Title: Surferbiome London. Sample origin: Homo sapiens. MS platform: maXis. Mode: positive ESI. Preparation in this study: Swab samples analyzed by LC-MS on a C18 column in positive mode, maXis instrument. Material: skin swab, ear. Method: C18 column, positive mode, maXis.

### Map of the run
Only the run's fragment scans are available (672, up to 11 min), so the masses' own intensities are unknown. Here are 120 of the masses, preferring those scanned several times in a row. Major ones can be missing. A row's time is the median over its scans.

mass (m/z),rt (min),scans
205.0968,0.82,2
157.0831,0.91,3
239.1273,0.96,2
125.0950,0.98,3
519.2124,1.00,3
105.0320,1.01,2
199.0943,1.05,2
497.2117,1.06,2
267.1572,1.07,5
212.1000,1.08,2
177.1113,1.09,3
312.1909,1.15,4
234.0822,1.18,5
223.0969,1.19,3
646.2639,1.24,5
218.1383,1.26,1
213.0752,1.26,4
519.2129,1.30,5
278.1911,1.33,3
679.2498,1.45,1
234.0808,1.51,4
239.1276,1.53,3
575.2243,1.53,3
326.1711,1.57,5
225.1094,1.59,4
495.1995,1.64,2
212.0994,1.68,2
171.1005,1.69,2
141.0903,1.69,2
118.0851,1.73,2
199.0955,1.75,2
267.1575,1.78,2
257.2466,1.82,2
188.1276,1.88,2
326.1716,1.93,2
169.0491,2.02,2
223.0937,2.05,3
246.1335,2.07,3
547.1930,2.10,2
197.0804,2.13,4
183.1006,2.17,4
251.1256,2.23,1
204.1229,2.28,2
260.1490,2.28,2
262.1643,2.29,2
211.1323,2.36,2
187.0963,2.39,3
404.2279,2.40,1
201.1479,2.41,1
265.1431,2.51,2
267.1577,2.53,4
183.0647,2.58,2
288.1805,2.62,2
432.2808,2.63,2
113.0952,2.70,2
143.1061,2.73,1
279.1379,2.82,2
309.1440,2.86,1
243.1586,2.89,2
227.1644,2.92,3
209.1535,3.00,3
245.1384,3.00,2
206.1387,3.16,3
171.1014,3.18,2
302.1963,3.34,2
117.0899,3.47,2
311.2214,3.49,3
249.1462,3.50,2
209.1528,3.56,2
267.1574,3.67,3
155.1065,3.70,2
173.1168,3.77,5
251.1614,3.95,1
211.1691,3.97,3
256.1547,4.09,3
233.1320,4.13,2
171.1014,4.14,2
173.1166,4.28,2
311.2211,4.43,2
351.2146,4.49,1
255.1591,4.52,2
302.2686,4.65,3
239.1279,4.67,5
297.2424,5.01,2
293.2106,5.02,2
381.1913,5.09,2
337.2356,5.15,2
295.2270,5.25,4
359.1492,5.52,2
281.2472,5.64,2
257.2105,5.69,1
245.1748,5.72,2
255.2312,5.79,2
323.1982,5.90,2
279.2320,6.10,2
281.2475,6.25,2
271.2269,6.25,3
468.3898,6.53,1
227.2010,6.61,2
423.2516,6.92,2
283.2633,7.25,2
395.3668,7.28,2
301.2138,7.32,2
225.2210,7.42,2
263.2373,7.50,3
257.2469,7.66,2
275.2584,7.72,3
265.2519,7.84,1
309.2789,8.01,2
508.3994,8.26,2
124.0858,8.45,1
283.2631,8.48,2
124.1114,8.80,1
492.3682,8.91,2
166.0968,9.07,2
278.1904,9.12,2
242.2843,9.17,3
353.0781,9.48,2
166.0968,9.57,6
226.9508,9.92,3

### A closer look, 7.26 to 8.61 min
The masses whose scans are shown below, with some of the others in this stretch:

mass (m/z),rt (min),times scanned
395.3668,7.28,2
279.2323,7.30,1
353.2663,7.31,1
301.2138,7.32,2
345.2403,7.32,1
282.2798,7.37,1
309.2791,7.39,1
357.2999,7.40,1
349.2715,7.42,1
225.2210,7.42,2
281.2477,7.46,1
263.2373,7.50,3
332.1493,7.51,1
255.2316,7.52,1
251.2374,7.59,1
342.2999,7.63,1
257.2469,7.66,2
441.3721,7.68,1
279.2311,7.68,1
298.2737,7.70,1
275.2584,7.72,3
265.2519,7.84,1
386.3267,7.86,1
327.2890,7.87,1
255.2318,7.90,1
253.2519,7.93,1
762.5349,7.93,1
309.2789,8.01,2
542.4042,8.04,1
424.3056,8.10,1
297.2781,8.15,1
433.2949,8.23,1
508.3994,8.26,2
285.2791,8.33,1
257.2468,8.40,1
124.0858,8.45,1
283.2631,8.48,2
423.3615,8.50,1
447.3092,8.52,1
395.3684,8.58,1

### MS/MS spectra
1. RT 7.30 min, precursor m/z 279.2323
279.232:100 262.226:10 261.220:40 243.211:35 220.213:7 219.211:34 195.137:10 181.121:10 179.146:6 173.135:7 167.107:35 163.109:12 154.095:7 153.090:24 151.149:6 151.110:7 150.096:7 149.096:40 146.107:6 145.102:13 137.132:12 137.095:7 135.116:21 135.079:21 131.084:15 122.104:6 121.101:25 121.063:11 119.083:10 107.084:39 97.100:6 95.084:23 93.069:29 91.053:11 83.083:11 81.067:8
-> Fragment formulas: 261.220 C18H29O+, 149.096 C10H13O+. Composition C18H31O2+; not identified further. Confidence 1.00. Class: Fatty Acyls.

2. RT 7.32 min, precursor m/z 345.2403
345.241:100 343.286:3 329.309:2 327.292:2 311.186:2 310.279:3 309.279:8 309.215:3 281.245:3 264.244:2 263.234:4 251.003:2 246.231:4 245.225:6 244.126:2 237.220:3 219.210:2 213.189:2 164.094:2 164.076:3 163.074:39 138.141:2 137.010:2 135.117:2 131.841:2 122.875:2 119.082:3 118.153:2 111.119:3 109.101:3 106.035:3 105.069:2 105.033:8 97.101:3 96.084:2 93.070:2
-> Assigned ions: 245.225 C18H29+, 237.220 C16H29O+, 163.074 C10H11O2+, 109.101 C8H13+, 105.033 C7H5O+, 97.101 C7H13+. Ion formula probably C20H34NaO3+. Confidence 0.58.

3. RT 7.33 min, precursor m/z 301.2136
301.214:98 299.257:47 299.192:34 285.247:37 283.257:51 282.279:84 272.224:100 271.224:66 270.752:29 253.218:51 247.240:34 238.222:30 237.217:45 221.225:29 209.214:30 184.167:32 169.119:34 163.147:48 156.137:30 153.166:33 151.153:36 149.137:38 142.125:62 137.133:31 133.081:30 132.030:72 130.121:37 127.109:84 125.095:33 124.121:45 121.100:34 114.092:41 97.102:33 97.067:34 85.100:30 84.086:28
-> Composition C18H30NaO2+; not identified further. Another ion of the same compound would help confirm this.

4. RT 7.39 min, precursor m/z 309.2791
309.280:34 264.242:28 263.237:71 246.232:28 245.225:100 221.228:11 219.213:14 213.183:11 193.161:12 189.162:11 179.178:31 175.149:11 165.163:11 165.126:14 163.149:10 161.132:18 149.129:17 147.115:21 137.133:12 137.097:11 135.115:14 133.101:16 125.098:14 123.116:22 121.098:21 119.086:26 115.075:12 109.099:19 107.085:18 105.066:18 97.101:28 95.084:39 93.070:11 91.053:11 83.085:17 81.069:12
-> Composition C20H37O2+; not identified further. Confidence 1.00. Class: Fatty Acyls.

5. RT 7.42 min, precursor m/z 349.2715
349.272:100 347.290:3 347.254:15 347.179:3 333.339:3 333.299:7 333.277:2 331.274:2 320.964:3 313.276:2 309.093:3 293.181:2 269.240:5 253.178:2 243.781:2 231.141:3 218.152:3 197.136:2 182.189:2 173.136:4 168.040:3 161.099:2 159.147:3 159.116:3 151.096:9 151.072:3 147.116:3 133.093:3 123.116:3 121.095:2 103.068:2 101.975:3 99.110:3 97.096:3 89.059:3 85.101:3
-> By mass alone: 159.116 C12H15+, 147.116 C11H15+, 123.116 C9H15+, 89.059 C4H9O2+, 85.101 C6H13+. Often a marker: 89.059 (polyethylene glycol unit); isomers are possible.

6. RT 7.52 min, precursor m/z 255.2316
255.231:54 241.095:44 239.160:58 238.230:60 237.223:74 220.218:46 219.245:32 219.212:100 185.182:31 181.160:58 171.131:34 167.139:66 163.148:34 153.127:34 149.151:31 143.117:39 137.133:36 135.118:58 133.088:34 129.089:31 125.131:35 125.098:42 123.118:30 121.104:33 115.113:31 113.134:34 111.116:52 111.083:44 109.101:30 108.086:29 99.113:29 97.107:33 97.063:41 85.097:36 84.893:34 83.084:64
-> Composition C16H31O2+; not identified further. Much of the strong signal is not assigned to this ion.

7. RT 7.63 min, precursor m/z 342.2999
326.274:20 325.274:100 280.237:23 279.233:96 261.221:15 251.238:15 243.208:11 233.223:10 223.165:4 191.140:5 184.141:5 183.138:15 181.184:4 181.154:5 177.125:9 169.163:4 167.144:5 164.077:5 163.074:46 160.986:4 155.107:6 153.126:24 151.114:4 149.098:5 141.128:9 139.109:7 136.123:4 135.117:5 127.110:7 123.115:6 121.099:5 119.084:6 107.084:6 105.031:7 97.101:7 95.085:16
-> Assigned product ions: 325.274 C20H37O3+, 261.221 C18H29O+, 183.138 C11H19O2+, 95.085 C7H11+. C20H40NO3+; most likely C20H36O3 as [M+NH4]+. No structure assigned.

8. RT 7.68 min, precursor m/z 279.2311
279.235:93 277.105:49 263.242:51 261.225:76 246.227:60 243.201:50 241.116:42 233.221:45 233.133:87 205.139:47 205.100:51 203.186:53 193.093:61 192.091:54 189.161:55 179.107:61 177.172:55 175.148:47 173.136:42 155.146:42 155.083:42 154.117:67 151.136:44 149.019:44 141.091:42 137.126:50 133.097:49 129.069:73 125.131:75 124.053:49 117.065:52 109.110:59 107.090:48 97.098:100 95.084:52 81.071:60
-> Ion formula probably C18H31O2+. This scan alone may not settle the call. Much of the strong signal is not assigned to this ion.

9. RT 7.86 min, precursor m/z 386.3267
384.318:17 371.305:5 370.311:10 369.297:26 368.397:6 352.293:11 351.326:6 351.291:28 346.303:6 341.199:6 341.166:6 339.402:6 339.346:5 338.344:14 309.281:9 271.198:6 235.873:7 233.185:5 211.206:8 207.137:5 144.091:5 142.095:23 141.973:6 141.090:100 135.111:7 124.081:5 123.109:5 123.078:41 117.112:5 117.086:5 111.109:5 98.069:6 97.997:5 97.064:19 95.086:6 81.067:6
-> Fragments: 369.297 C22H41O4+, 141.090 C8H13O2+. Composition C22H44NO4+; not identified further. Confidence 0.92.

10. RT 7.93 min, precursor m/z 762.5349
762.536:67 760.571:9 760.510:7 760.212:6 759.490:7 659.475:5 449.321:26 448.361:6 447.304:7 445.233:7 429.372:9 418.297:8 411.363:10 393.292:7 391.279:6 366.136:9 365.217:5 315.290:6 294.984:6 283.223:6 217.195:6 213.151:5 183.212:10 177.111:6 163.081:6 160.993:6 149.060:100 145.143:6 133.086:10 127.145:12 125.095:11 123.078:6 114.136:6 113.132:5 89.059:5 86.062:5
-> By mass alone: 133.086 C6H13O3+, 113.132 C8H17+, 89.059 C4H9O2+.

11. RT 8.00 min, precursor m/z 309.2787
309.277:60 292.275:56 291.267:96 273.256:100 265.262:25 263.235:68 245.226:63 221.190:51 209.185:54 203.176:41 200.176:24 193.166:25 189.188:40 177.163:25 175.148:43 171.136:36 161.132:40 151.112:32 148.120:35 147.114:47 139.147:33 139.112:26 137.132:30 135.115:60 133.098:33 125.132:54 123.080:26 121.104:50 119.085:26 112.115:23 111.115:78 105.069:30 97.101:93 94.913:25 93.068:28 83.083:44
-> Assigned product ions: 291.267 C20H35O+, 273.256 C20H33+, 263.235 C18H31O+, 97.101 C7H13+. Composition C20H37O2+; not identified further. Confidence 0.99.

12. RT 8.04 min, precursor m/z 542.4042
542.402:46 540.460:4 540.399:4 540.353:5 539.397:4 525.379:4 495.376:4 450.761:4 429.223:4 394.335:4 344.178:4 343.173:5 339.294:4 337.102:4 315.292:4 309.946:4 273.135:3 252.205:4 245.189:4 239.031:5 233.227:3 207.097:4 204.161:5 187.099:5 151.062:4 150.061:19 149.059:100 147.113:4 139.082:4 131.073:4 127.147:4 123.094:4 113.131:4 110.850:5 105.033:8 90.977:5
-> Fragments: 343.173 C17H27O7+, 149.059 C9H9O2+, 127.147 C9H19+, 105.033 C7H5O+. Ion formula probably C30H56NO7+. Confidence 0.61.

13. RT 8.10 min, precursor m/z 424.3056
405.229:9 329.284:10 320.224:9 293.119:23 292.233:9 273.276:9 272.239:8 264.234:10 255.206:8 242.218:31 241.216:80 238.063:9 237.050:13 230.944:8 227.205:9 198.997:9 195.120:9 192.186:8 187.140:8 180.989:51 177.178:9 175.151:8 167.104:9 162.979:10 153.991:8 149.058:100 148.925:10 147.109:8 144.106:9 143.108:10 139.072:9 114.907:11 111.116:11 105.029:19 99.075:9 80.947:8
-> Peaks explained: 329.284 C23H37O+, 241.216 C15H29O2+, 111.116 C8H15+. Ion formula probably C24H42NO5+. Much of the strong signal is not assigned to this ion.

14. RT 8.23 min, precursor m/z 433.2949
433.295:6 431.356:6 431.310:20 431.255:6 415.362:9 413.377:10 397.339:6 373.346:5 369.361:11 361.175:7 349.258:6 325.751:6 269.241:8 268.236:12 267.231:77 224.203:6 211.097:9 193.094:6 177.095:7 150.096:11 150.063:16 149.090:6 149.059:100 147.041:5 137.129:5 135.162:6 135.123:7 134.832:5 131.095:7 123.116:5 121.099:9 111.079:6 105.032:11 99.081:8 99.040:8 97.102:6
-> Assigned product ions: 267.231 C17H31O2+, 211.097 C11H15O4+, 149.059 C9H9O2+, 105.032 C7H5O+. Ion formula probably C26H41O5+. Confidence 0.81.

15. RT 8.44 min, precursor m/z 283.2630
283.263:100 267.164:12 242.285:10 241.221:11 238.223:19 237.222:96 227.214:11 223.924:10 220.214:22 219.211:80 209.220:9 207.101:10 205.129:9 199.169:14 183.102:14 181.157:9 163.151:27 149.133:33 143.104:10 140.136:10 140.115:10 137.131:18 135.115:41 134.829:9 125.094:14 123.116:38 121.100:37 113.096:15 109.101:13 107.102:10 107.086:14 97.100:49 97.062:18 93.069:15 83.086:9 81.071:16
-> C18H35O2+; most likely C18H34O2 as [M+H]+. No structure assigned. Confidence 0.83. Class: Fatty Acyls.

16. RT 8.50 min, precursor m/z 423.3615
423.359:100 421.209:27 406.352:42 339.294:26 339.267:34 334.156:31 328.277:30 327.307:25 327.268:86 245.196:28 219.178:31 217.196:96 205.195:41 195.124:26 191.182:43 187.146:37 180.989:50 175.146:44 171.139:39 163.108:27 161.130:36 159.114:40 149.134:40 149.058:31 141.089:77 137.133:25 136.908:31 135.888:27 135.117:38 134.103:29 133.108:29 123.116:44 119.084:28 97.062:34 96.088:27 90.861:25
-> Ion formula probably C30H47O+. This scan alone may not settle the call. Much of the strong signal is not assigned to this ion.

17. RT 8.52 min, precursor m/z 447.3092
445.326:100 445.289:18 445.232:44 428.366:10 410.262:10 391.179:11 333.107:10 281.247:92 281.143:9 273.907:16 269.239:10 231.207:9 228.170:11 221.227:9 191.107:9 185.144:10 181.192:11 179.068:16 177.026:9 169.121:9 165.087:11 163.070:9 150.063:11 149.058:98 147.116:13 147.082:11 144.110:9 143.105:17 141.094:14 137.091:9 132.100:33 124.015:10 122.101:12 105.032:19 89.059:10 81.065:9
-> Ion formula probably C27H43O5+. Another ion of the same compound would help confirm this. Much of the strong signal is not assigned to this ion.

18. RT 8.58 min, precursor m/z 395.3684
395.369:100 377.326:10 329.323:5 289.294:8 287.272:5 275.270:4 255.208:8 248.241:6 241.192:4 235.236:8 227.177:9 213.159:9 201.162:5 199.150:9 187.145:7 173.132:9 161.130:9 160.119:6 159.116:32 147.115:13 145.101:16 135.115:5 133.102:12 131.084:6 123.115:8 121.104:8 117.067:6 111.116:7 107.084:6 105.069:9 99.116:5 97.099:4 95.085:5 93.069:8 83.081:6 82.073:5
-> By mass alone: 173.132 C13H17+, 159.116 C12H15+, 145.101 C11H13+, 133.102 C10H13+, 105.069 C8H9+.

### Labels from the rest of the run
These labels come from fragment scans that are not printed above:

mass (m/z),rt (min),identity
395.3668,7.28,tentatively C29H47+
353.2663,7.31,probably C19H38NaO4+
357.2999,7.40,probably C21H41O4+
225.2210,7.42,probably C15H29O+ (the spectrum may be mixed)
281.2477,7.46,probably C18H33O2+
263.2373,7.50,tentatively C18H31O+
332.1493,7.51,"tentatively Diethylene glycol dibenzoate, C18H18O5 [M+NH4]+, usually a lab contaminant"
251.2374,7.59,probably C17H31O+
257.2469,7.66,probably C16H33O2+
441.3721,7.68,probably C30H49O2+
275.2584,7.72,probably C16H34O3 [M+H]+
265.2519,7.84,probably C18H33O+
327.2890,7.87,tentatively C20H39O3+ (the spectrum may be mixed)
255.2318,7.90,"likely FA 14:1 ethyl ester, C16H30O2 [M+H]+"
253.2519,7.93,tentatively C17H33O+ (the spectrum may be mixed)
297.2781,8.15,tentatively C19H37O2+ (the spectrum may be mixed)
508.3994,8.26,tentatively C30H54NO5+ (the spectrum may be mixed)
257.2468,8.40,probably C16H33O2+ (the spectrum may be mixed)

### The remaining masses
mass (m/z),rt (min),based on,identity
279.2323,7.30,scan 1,C18H31O2+
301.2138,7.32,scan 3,probably C18H30NaO2+
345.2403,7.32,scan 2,tentatively C20H34NaO3+
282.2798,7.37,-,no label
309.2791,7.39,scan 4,C20H37O2+
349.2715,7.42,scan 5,no label
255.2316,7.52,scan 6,probably C16H31O2+ (the spectrum may be mixed)
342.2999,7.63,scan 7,probably C20H36O3 [M+NH4]+
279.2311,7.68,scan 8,tentatively C18H31O2+ (the spectrum may be mixed)
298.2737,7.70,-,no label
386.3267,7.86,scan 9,C22H44NO4+
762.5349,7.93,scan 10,no label
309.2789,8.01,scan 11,C20H37O2+
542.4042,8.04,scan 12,tentatively C30H56NO7+
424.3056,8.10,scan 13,tentatively C24H42NO5+ (the spectrum may be mixed)
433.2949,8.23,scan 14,tentatively C26H41O5+
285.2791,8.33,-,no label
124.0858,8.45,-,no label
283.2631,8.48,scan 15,probably C18H34O2 [M+H]+
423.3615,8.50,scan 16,tentatively C30H47O+ (the spectrum may be mixed)
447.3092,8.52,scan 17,tentatively C27H43O5+ (the spectrum may be mixed)
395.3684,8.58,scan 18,no label